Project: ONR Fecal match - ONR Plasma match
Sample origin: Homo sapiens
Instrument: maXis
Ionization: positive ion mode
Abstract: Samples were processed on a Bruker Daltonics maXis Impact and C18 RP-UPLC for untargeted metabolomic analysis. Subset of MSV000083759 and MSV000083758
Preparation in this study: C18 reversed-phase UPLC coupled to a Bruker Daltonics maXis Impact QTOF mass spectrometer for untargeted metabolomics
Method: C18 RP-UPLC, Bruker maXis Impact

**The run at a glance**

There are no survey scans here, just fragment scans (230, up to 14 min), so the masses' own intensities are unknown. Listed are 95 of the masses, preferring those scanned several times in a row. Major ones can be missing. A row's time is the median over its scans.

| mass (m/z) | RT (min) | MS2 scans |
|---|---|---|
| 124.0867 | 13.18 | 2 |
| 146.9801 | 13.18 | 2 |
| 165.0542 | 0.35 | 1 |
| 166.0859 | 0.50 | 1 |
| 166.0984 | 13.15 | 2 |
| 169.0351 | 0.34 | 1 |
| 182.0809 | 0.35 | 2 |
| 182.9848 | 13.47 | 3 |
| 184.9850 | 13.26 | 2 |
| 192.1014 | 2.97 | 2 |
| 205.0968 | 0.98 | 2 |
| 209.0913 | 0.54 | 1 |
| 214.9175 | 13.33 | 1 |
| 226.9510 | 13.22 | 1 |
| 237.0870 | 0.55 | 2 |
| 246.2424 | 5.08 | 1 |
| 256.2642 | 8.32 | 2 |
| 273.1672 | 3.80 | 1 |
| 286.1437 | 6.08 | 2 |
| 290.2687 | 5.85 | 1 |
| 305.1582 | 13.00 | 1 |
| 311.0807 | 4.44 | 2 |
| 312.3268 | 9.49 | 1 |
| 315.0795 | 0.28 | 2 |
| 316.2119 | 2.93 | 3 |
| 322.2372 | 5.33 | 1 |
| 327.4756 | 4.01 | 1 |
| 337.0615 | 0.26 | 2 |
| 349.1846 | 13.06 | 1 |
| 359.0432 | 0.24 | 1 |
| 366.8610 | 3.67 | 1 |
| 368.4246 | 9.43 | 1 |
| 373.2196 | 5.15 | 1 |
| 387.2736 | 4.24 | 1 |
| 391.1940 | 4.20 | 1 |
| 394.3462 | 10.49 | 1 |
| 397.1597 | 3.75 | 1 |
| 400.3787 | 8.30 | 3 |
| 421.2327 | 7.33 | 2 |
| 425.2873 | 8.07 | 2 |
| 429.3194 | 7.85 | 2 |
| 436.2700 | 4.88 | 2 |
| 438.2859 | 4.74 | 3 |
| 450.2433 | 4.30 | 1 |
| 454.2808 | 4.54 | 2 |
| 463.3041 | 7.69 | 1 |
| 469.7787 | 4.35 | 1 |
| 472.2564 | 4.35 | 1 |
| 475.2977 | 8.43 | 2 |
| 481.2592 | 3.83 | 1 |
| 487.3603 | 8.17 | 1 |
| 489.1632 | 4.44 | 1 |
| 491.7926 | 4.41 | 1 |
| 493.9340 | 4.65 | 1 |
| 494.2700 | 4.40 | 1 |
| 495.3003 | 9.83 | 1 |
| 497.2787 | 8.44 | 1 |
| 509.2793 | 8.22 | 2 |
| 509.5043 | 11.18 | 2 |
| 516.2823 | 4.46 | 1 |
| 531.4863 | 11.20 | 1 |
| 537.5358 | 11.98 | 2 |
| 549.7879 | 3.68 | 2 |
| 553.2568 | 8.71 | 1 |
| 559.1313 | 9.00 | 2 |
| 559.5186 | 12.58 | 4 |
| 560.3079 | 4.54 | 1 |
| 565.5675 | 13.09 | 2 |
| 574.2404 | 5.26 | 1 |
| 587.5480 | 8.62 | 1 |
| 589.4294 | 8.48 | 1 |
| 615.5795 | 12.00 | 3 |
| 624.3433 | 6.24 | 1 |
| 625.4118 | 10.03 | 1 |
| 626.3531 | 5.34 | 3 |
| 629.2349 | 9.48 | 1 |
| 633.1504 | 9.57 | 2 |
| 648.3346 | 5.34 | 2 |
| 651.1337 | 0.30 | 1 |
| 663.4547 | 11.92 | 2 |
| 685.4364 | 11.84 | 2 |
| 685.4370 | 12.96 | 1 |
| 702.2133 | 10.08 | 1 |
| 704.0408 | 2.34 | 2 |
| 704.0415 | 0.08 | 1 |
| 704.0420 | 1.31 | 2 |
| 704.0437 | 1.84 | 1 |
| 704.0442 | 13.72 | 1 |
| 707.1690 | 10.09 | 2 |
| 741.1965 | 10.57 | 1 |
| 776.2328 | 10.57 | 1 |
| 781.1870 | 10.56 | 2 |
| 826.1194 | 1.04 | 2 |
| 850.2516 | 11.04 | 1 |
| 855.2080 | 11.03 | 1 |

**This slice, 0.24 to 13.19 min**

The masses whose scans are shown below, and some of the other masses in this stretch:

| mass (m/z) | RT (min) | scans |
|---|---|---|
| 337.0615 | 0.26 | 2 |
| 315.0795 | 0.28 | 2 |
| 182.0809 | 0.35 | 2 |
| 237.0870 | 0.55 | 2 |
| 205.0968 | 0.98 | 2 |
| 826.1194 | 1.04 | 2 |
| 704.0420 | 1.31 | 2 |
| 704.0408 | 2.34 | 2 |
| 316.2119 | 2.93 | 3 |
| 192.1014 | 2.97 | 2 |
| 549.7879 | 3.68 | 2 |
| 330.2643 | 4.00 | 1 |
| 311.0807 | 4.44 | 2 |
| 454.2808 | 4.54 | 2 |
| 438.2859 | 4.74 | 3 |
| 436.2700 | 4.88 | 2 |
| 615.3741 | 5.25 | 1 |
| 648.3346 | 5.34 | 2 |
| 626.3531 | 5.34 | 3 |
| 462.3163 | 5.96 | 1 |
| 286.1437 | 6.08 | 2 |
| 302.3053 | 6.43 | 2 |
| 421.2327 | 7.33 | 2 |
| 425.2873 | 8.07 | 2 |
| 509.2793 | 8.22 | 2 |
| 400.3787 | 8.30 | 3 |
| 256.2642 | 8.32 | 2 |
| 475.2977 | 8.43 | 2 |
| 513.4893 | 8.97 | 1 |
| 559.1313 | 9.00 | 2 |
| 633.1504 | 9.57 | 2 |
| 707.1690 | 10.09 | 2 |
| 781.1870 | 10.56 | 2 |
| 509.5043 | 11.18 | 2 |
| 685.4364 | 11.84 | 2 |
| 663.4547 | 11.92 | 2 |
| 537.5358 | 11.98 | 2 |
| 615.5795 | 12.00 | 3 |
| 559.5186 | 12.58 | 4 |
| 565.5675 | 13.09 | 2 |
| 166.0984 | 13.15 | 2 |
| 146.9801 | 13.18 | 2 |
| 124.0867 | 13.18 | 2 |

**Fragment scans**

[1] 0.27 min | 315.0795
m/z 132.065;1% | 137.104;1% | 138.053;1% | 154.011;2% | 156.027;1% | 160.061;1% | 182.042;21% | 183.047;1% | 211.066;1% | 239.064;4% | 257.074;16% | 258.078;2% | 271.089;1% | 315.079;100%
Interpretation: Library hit: EDTA; C10H16N2O8; [M+Na]+; O=C(O)CN(CCN(CC(=O)O)CC(=O)O)CC(=O)O. Class: Carboxylic acids and derivatives.

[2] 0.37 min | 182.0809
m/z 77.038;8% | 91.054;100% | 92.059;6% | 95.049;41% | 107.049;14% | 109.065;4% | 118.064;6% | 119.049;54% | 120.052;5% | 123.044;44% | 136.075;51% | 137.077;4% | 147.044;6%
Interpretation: Putatively Tyrosine (C9H11NO3, [M+H]+): NC(Cc1ccc(O)cc1)C(=O)O. Belongs to Organic acids and derivatives / Carboxylic acids and derivatives.

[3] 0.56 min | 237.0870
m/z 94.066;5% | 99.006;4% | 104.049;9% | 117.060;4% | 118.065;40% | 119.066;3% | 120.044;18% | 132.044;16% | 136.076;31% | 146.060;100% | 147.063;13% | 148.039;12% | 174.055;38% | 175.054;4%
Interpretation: [M+H]+ of C11H12N2O4. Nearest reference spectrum Formylkynurenine, C(=O)(CC(N)C(=O)O)c1ccccc1NC=O; the fit is partial, so an isomer is as likely. Belongs to Organic oxygen compounds / Organooxygen compounds.

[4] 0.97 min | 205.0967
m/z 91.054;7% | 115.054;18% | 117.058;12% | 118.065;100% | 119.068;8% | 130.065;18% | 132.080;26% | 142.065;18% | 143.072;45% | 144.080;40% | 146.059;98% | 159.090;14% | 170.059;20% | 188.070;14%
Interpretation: Neutral formula C11H12N2O2 ([M+H]+); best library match Tryptophan, SMILES NC(Cc1c[nH]c2ccccc12)C(=O)O. Belongs to Organoheterocyclic compounds > Indoles and derivatives.

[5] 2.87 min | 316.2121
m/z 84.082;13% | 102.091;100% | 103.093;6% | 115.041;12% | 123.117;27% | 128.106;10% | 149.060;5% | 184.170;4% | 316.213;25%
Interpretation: Likely formula C16H29NO5 ([M+H]+, ion C16H30NO5+). Confidence 0.91. Class: Fatty Acyls.
Ranked candidates for C16H29NO5 [M+H]+:
  11% COC(=O)CCC(=O)OCCN1C(C)(C)CC(O)CC1(C)C
  3% CC1(C)CC(OC(=O)CCCC(=O)O)CC(C)(C)N1CCO (in silico)
  3% COC(=O)CCC(=O)OC1CC(C)(C)N(CCO)C(C)(C)C1 (in silico)
  83% other

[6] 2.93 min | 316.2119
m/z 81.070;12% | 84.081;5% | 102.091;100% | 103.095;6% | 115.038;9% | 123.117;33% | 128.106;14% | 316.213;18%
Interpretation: Likely formula C16H29NO5 ([M+H]+, ion C16H30NO5+). Confidence 0.91. Class: Fatty Acyls.
Ranked candidates for C16H29NO5 [M+H]+:
  11% COC(=O)CCC(=O)OCCN1C(C)(C)CC(O)CC1(C)C
  3% CC1(C)CC(OC(=O)CCCC(=O)O)CC(C)(C)N1CCO (in silico)
  3% COC(=O)CCC(=O)OC1CC(C)(C)N(CCO)C(C)(C)C1 (in silico)
  83% other

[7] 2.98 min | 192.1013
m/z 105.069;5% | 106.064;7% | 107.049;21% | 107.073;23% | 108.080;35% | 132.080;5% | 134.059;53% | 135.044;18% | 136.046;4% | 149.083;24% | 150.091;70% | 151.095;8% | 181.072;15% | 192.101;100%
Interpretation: Composition C11H14NO2+; not identified further. Confidence 1.00. Class: Pyridines and derivatives.

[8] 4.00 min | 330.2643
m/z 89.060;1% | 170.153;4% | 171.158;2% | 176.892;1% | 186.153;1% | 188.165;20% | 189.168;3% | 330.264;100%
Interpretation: Tentative composition C18H36NO4+. Confidence 0.64.

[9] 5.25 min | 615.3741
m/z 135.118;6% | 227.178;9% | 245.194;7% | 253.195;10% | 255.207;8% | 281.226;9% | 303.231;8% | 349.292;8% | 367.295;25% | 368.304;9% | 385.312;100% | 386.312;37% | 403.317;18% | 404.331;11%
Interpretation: Composition C32H55O11+; not identified further. A better scan would help confirm this.

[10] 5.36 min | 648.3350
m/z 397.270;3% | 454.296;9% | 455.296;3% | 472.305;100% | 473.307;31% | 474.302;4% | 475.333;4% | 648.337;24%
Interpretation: Likely formula C32H51NO11 ([M+Na]+, ion C32H51NNaO11+). Confidence 0.97. Class: Steroids and steroid derivatives.
Ranked candidates for C32H51NO11 [M+Na]+:
  14% Glycochenodeoxycholic acid 3-glucuronide, CC(CCC(=O)NCC(=O)O)C1CCC2C3C(O)CC4CC(OC5OC(C(=O)O)C(O)C(O)C5O)CCC4(C)C3CCC12C
  10% CC(CCC(=O)NCC(=O)O)C1CCC2C3CCC4CC(OC5OC(C(=O)O)C(O)C(O)C5O)CCC4(C)C3CC(O)C12C (in silico)
  76% other

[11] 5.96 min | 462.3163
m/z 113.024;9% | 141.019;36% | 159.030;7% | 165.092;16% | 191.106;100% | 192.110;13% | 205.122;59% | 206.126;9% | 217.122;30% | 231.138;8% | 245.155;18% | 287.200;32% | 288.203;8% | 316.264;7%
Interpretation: By mass alone: 165.092 C10H13O2+, 141.019 C6H5O4+, 113.024 C5H5O3+.

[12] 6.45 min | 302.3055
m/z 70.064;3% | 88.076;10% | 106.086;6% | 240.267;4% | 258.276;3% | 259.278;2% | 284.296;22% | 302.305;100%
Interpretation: Composition C18H40NO2+; not identified further.

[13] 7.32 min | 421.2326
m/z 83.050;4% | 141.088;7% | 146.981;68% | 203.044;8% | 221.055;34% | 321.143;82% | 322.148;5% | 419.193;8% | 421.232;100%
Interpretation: Likely formula C18H39O7P ([M+Na]+, ion C18H39NaO7P+). Confidence 1.00. Class: Organic phosphoric acids and derivatives.
Ranked candidates for C18H39O7P [M+Na]+:
  17% Tri(butoxyethyl)phosphate, CCCCOCCOP(=O)(OCCOCCCC)OCCOCCCC
  83% other

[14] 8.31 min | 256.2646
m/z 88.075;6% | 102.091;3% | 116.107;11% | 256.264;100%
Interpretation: Composition C16H34NO+; not identified further. Confidence 0.96.
Ranked candidates for C16H33NO [M+H]+:
  23% N-decylhexanamide, CCCCCCCCCCNC(=O)CCCCC
  10% N-tetradecylacetamide, CCCCCCCCCCCCCCNC(C)=O
  6% Palmitamide, CCCCCCCCCCCCCCCC(N)=O
  5% N-methylpentadecanamide, CCCCCCCCCCCCCCC(=O)NC
  4% N-dodecylbutanamide, CCCCCCCCCCCCNC(=O)CCC
  52% other

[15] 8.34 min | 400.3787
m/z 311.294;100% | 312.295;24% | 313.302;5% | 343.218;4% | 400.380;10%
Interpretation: Composition C24H50NO3+; not identified further. Confidence 0.99.
Ranked candidates for C24H50NO3 [M]+:
  46% 2-hydroxyethyl-dimethyl-(2-octadecanoyloxyethyl)azanium, CCCCCCCCCCCCCCCCCC(=O)OCC[N+](C)(C)CCO
  54% other

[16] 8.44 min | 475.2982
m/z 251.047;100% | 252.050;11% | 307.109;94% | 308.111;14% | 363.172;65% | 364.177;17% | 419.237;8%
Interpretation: Likely formula C28H43O4P ([M+H]+, ion C28H44O4P+). Confidence 0.90. Class: Organic phosphoric acids and derivatives.

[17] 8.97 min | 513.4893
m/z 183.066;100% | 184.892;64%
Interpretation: Tentative composition C32H65O4+. A better scan would help confirm this.

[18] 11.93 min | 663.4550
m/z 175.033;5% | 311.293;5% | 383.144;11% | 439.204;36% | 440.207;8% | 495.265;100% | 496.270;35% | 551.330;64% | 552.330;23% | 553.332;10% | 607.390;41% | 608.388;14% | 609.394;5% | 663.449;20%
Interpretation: Level 2: Tris(2,4-di-tert-butylphenyl)phosphate | C42H63O4P | [M+H]+ | CC(C)(C)c1ccc(OP(=O)(Oc2ccc(C(C)(C)C)cc2C(C)(C)C)Oc2ccc(C(C)(C)C)cc2C(C)(C)C)c(C(C)(C)C)c1. Class: Organic acids and derivatives / Organic phosphoric acids and derivatives.

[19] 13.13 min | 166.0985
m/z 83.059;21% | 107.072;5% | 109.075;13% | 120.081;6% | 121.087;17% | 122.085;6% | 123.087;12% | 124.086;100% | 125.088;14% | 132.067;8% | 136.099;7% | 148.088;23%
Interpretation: Likely formula C8H11N3O ([M+H]+, ion C8H12N3O+). Confidence 0.95.

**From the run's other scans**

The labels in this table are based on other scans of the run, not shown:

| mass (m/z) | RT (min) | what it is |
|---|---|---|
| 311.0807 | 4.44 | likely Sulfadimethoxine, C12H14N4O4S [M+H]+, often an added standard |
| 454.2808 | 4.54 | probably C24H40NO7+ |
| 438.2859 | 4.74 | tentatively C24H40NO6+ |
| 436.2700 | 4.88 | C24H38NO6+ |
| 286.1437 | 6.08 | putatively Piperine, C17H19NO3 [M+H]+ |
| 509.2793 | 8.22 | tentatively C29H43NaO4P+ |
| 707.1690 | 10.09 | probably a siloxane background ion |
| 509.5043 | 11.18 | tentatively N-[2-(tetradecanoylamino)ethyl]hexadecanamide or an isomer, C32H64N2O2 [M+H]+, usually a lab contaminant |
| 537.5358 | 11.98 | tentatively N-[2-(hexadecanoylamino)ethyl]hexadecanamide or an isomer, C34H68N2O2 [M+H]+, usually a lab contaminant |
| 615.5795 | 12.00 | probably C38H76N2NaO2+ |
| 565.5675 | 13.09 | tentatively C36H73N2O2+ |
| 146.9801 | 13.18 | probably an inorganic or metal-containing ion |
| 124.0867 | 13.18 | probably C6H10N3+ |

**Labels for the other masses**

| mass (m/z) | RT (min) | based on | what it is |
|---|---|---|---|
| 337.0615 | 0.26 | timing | probably [M+2Na-H]+ of the molecule that gives 315.0795 (putatively EDTA), usually a lab contaminant |
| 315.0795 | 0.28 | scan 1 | putatively EDTA, C10H16N2O8 [M+Na]+, usually a lab contaminant |
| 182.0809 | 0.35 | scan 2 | putatively Tyrosine, C9H11NO3 [M+H]+ |
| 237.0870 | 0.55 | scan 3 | tentatively Formylkynurenine or an isomer, C11H12N2O4 [M+H]+ |
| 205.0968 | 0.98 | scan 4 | putatively Tryptophan, C11H12N2O2 [M+H]+ |
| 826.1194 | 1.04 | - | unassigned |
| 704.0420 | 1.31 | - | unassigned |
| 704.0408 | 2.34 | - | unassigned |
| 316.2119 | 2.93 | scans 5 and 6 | probably C16H29NO5 [M+H]+ |
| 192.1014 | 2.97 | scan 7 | C11H14NO2+ |
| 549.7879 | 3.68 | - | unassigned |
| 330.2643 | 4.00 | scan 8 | tentatively C18H36NO4+ |
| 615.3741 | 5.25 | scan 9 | probably C32H55O11+ |
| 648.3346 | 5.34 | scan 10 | probably C32H51NO11 [M+Na]+ |
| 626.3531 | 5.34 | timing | probably [M+H]+ of the molecule that gives 648.3346 (C32H51NO11) |
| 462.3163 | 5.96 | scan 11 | unassigned |
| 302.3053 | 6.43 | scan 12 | probably C18H40NO2+ |
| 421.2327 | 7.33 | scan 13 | probably C18H39O7P [M+Na]+ |
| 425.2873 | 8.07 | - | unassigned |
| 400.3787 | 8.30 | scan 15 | C24H50NO3+ |
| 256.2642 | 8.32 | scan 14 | C16H34NO+ |
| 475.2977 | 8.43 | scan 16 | probably C28H43O4P [M+H]+ |
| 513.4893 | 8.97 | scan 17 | tentatively C32H65O4+ |
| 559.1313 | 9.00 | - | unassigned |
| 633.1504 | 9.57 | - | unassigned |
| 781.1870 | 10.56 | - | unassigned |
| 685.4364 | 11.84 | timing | probably [M+Na]+ of the molecule that gives 663.4547 (putatively Tris(2,4-di-tert-butylphenyl)phosphate), usually a lab contaminant |
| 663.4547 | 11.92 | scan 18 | putatively Tris(2,4-di-tert-butylphenyl)phosphate, C42H63O4P [M+H]+, usually a lab contaminant |
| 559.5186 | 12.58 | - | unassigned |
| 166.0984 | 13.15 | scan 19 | probably C8H11N3O [M+H]+ |

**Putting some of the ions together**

- At 0.28 min, 2 masses probably come from one molecule, putatively EDTA (C10H16N2O8), usually a lab contaminant: 315.0795 [M+Na]+ and 337.0615 [M+2Na-H]+.
- At 5.34 min, 2 masses probably come from one molecule, C32H51NO11: 648.3346 [M+Na]+ and 626.3531 [M+H]+.
- At 11.92 min, 2 masses probably come from one molecule, putatively Tris(2,4-di-tert-butylphenyl)phosphate (C42H63O4P), usually a lab contaminant: 663.4547 [M+H]+ and 685.4364 [M+Na]+.